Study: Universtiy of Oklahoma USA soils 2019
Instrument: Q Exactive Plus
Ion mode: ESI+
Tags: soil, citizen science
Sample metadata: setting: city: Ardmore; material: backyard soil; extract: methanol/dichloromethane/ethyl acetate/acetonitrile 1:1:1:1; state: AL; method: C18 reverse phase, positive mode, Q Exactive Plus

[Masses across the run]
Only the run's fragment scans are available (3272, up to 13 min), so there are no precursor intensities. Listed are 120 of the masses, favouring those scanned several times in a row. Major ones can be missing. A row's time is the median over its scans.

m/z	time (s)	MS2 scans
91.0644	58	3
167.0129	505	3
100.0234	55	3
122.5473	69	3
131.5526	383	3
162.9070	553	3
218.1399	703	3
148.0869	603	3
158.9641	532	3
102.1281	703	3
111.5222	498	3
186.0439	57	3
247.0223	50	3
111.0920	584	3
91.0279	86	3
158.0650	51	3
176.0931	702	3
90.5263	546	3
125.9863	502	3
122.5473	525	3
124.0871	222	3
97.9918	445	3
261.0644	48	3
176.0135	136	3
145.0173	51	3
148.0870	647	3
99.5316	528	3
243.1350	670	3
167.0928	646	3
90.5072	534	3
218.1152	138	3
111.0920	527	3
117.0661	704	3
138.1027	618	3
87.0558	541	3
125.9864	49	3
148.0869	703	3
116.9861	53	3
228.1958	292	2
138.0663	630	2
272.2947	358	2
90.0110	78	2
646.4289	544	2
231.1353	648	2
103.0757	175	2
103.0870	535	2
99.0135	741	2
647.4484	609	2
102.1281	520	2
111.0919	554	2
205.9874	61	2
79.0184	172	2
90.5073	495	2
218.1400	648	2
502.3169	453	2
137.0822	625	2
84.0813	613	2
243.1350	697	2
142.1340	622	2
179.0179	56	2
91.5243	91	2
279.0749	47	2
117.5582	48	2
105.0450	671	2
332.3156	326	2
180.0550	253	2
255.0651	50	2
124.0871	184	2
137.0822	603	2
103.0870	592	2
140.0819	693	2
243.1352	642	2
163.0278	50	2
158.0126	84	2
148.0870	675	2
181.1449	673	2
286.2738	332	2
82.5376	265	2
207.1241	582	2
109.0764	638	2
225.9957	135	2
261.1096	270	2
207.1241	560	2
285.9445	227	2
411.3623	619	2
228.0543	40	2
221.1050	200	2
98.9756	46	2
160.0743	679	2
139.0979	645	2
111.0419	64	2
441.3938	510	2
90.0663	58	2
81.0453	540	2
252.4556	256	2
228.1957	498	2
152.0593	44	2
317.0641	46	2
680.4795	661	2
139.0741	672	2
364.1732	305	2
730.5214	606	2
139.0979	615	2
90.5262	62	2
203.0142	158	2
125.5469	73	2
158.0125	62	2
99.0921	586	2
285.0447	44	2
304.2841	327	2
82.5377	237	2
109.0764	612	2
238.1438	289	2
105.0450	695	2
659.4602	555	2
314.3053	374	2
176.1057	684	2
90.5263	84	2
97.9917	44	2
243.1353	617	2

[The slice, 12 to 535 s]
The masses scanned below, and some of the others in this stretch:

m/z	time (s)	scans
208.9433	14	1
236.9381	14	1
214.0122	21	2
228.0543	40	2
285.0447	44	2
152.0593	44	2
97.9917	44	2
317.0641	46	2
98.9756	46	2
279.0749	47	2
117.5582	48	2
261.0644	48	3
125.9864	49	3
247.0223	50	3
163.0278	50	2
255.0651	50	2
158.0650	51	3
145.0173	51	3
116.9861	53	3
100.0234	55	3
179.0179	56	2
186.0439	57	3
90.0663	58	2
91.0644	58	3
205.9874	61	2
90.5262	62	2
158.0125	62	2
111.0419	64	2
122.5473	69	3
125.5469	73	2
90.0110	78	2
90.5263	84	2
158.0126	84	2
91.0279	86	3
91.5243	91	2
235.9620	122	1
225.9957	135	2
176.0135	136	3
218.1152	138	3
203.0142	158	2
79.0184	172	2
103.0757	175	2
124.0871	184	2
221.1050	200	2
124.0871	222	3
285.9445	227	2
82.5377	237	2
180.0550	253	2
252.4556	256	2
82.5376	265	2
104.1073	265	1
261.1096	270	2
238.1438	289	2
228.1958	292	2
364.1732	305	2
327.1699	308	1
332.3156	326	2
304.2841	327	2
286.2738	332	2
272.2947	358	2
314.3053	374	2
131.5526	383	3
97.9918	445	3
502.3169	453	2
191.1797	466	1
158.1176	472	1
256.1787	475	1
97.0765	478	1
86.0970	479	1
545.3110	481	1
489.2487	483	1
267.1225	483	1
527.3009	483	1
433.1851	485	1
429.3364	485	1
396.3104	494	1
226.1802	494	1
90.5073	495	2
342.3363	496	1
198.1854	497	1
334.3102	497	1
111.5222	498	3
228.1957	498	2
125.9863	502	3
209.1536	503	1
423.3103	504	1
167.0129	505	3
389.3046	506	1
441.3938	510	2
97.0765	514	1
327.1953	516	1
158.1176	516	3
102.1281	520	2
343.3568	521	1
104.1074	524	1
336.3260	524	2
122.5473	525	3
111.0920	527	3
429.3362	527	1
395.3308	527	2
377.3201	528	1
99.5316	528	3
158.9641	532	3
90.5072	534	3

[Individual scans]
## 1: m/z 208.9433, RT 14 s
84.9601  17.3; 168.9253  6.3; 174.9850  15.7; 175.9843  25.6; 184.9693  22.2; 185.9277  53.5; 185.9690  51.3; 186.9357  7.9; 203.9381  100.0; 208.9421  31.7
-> Reads as inorganic or metal-containing ion. Confidence 0.80.

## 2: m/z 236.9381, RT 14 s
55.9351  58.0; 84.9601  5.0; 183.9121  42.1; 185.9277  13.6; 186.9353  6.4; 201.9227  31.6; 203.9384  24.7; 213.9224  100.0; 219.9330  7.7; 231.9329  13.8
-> Reads as inorganic or metal-containing ion. Confidence 0.80.

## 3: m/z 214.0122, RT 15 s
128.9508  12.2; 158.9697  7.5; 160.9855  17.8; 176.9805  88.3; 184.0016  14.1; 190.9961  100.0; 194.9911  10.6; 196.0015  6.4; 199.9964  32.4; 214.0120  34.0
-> Reads as inorganic or metal-containing ion. Confidence 0.80.

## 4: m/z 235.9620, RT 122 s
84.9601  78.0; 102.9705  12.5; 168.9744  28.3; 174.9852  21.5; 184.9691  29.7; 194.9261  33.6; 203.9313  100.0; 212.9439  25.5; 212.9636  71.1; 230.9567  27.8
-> Reads as inorganic or metal-containing ion. Confidence 0.65.

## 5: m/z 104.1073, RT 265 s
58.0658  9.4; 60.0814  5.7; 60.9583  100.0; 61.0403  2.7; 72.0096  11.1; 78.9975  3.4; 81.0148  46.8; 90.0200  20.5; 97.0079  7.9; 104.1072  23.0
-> Ion formula probably C5H14NO+. Some main peaks are unassigned, so the spectrum may be mixed.

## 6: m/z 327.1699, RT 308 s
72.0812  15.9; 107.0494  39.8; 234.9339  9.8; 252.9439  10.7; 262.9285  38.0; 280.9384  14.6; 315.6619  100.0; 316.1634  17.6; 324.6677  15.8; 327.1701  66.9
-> Fragments with one fitting formula: 107.0494 C7H7O+, 72.0812 C4H10N+. No confident formula. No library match.

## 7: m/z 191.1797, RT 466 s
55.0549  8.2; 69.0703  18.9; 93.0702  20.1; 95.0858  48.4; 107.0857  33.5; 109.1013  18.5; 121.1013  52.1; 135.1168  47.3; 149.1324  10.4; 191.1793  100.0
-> Composition C14H23+; not identified further. Confidence 1.00.

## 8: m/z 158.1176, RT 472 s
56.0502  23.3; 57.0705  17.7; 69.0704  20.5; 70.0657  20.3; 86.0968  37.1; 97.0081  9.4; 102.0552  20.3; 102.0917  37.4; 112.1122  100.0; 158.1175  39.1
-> Likely formula C8H15NO2 ([M+H]+, ion C8H16NO2+). Confidence 0.91.

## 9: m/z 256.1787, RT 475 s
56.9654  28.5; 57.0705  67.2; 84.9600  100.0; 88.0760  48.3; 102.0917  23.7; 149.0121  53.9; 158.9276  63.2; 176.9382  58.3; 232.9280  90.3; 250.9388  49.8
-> Fragments with one fitting formula: 57.0705 C4H9+. No confident formula. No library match.

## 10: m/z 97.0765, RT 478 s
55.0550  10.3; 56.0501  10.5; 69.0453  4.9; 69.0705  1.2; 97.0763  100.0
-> Composition C5H9N2+; not identified further. Confidence 0.93.

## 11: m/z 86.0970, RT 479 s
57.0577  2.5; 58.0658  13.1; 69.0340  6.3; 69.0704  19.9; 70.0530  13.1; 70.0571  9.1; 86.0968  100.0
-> Composition C5H12N+; not identified further. Confidence 1.00.

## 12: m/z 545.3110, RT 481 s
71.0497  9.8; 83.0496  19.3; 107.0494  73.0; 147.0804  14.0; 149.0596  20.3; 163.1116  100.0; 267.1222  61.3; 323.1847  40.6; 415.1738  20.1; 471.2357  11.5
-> Likely CC(C)(C)c1cc(CCC(=O)OCC(CO)(CO)COC(=O)CCc2ccc(O)c(C(C)(C)C)c2)ccc1O (C31H44O8, [M+H]+). Confidence 0.72. Likely class: Benzene and substituted derivatives.
Ranked candidates for C31H44O8 [M+H]+: CC(C)(C)c1cc(CCC(=O)OCC(CO)(CO)COC(=O)CCc2ccc(O)c(C(C)(C)C)c2)ccc1O (0.72) | not listed (0.28)

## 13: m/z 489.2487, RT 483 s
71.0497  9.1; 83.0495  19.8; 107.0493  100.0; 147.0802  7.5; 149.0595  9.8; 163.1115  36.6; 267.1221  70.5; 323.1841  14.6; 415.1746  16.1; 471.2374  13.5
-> Composition C27H37O8+; not identified further. Confidence 0.97.

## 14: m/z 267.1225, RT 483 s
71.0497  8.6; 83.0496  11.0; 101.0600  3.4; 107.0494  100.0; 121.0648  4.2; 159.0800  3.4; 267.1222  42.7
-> Level 3: related to the [M+H-H2O]+ ion of Phomopsolid B, CC=C(C)C(=O)OC1C=CC(=O)OC1C=CC(O)C(C)O, with -C (-12.0000 Da). 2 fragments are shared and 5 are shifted. Ion formula C14H19O5+. The scaffold is a hypothesis.

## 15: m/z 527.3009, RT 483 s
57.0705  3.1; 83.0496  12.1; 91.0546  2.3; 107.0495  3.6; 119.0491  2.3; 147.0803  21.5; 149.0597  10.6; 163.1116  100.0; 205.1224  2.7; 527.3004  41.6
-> Elutes with scan 12, and together they fit one molecule, C31H44O8, as [M+H]+ there and [M+H-H2O]+ here. That would make the ion C31H43O7+.

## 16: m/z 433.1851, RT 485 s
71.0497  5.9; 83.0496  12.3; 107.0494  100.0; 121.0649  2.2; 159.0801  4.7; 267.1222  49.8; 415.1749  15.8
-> Likely formula C23H28O8 ([M+H]+, ion C23H29O8+). Confidence 0.93.
Ranked candidates for C23H28O8 [M+H]+: O=C(CCc1ccc(O)cc1)OCC(CO)(CO)COC(=O)CCc1ccc(O)cc1 (in silico) (0.21) | not listed (0.79)

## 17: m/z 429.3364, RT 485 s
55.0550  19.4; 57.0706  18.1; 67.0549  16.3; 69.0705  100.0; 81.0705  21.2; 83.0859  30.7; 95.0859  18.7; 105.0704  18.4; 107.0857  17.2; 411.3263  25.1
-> Tentative: Ergosterol peroxide (C28H44O3, [M+H]+), CC(C)C(C)C=CC(C)C1CCC2C1(C)CCC1C23C=CC2(CC(O)CCC12C)OO3, or a close isomer.

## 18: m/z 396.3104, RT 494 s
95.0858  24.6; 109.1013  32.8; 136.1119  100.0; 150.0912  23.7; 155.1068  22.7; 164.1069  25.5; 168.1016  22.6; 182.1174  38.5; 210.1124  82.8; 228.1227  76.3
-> Composition C23H42NO4+; not identified further. Confidence 0.97. Likely class: Fatty Acyls.

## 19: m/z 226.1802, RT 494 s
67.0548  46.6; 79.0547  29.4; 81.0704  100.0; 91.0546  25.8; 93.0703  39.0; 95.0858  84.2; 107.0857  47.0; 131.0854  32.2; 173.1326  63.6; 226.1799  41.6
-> Composition C13H24NO2+; not identified further. Confidence 1.00.

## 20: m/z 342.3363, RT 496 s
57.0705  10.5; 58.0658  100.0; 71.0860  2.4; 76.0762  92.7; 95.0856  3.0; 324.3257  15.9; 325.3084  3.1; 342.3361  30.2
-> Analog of Lauric isopropanolamide (CCCCCCCCCCCC(=O)NCC(C)O); mass difference +84.0939, +C6H12. 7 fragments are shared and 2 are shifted. Formula C21H43NO2, [M+H]+. Probably C6H12 more (longer chain); the site is not known.

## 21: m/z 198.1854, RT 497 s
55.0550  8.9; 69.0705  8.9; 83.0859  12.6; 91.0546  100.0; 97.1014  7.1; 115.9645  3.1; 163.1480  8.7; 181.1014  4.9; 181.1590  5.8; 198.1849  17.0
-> Composition C12H24NO+; not identified further. Confidence 0.99.

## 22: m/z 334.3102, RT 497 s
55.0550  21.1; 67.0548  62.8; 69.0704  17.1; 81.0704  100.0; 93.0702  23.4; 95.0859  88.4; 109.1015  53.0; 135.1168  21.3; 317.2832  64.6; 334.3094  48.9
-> Composition C22H40NO+; not identified further. Confidence 1.00. Likely class: Fatty Acyls.

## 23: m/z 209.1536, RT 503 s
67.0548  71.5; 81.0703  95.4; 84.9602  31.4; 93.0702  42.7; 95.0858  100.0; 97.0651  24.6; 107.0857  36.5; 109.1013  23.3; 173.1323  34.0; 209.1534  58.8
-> Composition C13H21O2+; not identified further. Confidence 1.00.

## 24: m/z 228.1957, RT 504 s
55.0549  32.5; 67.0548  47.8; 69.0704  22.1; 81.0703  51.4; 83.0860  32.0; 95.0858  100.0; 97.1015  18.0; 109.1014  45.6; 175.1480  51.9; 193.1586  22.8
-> Composition C13H26NO2+; not identified further. Confidence 1.00.

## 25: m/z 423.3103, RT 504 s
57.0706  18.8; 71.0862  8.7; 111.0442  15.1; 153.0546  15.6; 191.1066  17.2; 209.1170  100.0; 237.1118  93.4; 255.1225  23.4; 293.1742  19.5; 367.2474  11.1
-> Likely formula C25H42O5 ([M+H]+, ion C25H43O5+). Confidence 0.86.

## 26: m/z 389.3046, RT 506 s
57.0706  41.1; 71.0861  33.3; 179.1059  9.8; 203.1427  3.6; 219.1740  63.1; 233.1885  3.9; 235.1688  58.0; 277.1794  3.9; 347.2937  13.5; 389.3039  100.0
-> Composition C25H41O3+; not identified further. Confidence 0.98.

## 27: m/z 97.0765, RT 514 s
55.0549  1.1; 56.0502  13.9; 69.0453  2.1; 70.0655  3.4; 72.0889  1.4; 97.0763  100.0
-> Composition C5H9N2+; not identified further. Confidence 1.00. Likely class: Azoles.

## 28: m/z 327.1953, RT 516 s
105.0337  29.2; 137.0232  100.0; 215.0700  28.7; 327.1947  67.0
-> [M+H]+, C21H26O3, CCCCCCCCOc1ccc(C(=O)c2ccccc2)c(O)c1, Octabenzone [level 2] Stereochemistry is not determined. Class: Benzene and substituted derivatives.

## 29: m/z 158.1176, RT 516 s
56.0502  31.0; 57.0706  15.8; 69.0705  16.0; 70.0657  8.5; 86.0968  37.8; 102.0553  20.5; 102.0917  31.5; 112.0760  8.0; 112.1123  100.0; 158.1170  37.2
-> Likely formula C8H15NO2 ([M+H]+, ion C8H16NO2+). Confidence 0.86.
Ranked candidates for C8H15NO2 [M+H]+: 2-(ethenylamino)-4-methylpentanoic acid, C=CNC(CC(C)C)C(=O)O (0.13) | 2-methyl-4-(2-methylpropyl)-1,3-oxazolidin-5-one, CC(C)CC1NC(C)OC1=O (0.04) | not listed (0.83)

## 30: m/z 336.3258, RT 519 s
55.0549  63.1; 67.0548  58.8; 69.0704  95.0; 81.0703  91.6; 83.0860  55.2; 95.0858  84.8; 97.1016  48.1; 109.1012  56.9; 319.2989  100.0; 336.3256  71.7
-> Composition C22H42NO+; not identified further. Confidence 0.99.

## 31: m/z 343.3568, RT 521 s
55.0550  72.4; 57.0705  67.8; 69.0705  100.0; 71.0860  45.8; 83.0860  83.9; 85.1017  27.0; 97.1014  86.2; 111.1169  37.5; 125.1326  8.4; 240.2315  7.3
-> Likely formula C22H46O2 ([M+H]+, ion C22H47O2+). Confidence 0.94. Likely class: Fatty Acyls.
Ranked candidates for C22H46O2 [M+H]+: 1,22-Docosanediol, OCCCCCCCCCCCCCCCCCCCCCCO (0.06) | docosane-1,13-diol, CCCCCCCCCC(O)CCCCCCCCCCCCO (0.05) | CC(O)CCCCCCCCCCCCCCCCCCCCO (in silico) (0.03) | CCCCCCCCCCC(O)CCCCCCCCCCCO (in silico) (0.03) | not listed (0.83)

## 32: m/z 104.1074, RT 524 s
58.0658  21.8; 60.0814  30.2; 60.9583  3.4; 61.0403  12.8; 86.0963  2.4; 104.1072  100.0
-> Composition C5H14NO+; not identified further. Confidence 0.98.

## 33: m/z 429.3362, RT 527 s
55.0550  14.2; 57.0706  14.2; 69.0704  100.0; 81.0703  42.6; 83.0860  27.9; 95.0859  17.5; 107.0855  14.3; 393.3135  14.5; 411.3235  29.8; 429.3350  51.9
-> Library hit: Ergosterol peroxide; C28H44O3; [M+H]+; CC(C)C(C)C=CC(C)C1CCC2C1(C)CCC1C23C=CC2(CC(O)CCC12C)OO3. (Lipids and lipid-like molecules > Steroids and steroid derivatives)

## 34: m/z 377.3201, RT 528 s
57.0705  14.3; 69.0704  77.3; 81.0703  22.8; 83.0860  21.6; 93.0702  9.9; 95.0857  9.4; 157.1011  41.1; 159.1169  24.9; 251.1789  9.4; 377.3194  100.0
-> Composition C28H41+; not identified further. Confidence 1.00. Likely class: Steroids and steroid derivatives.

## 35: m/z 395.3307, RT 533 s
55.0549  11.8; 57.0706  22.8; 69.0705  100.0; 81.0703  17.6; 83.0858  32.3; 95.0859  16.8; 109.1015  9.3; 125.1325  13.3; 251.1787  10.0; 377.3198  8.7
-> Likely formula C28H42O ([M+H]+, ion C28H43O+). Confidence 0.75. Likely class: Steroids and steroid derivatives.
Ranked candidates: CC(C)C(C)C=CC(C)C1CC=C2C3=C(CCC21C)C1(C)CCC(O)CC1=CC3 as [M+H]+ (0.34) | Cerevisterol, CC(C)C(C)C=CC(C)C1CCC2C3=CC(O)C4(O)CC(O)CCC4(C)C3CCC21C as [M+H-2H2O]+ (0.14) | not listed (0.52)

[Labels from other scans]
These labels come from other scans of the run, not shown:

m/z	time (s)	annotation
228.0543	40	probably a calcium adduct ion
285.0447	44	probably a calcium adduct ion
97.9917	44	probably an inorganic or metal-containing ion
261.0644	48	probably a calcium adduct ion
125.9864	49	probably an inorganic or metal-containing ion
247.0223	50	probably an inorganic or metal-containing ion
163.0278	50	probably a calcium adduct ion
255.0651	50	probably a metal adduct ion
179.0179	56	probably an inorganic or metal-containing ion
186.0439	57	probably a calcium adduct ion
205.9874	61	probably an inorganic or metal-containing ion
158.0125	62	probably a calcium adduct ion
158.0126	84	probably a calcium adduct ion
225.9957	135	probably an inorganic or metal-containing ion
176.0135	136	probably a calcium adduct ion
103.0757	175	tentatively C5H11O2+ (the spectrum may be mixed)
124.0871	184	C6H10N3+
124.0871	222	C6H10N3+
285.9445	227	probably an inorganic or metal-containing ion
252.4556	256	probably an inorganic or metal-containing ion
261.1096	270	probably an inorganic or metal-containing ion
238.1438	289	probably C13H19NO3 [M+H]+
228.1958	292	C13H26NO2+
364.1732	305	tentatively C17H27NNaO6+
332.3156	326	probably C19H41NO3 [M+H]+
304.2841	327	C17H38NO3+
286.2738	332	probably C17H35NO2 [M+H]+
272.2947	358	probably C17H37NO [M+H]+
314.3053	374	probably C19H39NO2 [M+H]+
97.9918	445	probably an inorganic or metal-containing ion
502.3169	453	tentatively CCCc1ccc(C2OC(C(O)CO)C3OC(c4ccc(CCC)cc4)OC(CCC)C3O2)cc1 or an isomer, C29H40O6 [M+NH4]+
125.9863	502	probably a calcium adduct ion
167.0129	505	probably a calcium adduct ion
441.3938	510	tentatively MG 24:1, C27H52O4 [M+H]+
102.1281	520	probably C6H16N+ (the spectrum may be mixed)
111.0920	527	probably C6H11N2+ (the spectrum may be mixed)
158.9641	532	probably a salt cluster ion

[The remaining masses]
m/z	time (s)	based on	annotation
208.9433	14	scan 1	probably an inorganic or metal-containing ion
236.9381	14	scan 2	probably an inorganic or metal-containing ion
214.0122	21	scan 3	probably an inorganic or metal-containing ion
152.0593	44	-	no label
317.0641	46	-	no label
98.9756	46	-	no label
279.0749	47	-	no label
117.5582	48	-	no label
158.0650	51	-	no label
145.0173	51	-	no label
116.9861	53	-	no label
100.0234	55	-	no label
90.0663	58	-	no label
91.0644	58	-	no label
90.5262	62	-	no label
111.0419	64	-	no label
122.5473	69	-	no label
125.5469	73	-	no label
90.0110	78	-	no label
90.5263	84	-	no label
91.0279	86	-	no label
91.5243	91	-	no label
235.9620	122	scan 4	probably an inorganic or metal-containing ion
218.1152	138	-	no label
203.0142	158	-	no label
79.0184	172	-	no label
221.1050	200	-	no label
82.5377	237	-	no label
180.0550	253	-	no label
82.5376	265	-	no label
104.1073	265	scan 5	tentatively C5H14NO+ (the spectrum may be mixed)
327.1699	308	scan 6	no label
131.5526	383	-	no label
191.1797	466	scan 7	C14H23+
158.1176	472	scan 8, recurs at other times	probably C8H15NO2 [M+H]+ (perhaps background, or a peak's tail)
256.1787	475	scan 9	no label
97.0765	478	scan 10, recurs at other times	C5H9N2+ (perhaps background, or a peak's tail)
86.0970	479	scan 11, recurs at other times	C5H12N+ (perhaps background, or a peak's tail)
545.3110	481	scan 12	likely CC(C)(C)c1cc(CCC(=O)OCC(CO)(CO)COC(=O)CCc2ccc(O)c(C(C)(C)C)c2)ccc1O, C31H44O8 [M+H]+, usually a lab contaminant
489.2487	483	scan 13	C27H37O8+
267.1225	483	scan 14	C14H19O5+
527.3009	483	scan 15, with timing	probably [M+H-H2O]+ of the molecule that gives 545.3110 (C31H44O8), usually a lab contaminant
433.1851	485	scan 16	probably C23H28O8 [M+H]+
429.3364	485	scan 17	tentatively Ergosterol peroxide or an isomer, C28H44O3 [M+H]+
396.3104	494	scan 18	C23H42NO4+
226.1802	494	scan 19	C13H24NO2+
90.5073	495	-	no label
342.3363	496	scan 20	probably C21H43NO2 [M+H]+
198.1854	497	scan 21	C12H24NO+
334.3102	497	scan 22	C22H40NO+
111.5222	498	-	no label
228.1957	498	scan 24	C13H26NO2+
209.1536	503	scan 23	C13H21O2+
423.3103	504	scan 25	probably C25H42O5 [M+H]+
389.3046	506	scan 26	C25H41O3+
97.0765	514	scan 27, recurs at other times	C5H9N2+ (perhaps background, or a peak's tail)
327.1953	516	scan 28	putatively Octabenzone, C21H26O3 [M+H]+, usually a lab contaminant
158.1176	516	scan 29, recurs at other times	probably C8H15NO2 [M+H]+ (perhaps background, or a peak's tail)
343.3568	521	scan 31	probably C22H46O2 [M+H]+
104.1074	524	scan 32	C5H14NO+
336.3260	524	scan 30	C22H42NO+
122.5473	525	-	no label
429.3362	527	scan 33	putatively Ergosterol peroxide, C28H44O3 [M+H]+
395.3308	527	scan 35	probably C28H42O [M+H]+
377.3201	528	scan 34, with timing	probably [M+H-H2O]+ of the molecule that gives 395.3308 (C28H42O)
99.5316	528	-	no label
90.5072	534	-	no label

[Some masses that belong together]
- At 481 s, 2 masses probably come from one molecule, likely CC(C)(C)c1cc(CCC(=O)OCC(CO)(CO)COC(=O)CCc2ccc(O)c(C(C)(C)C)c2)ccc1O (C31H44O8), usually a lab contaminant: 545.3110 [M+H]+ and 527.3009 [M+H-H2O]+.
- At 527 s, 2 masses probably come from one molecule, C28H42O: 395.3308 [M+H]+ and 377.3201 [M+H-H2O]+.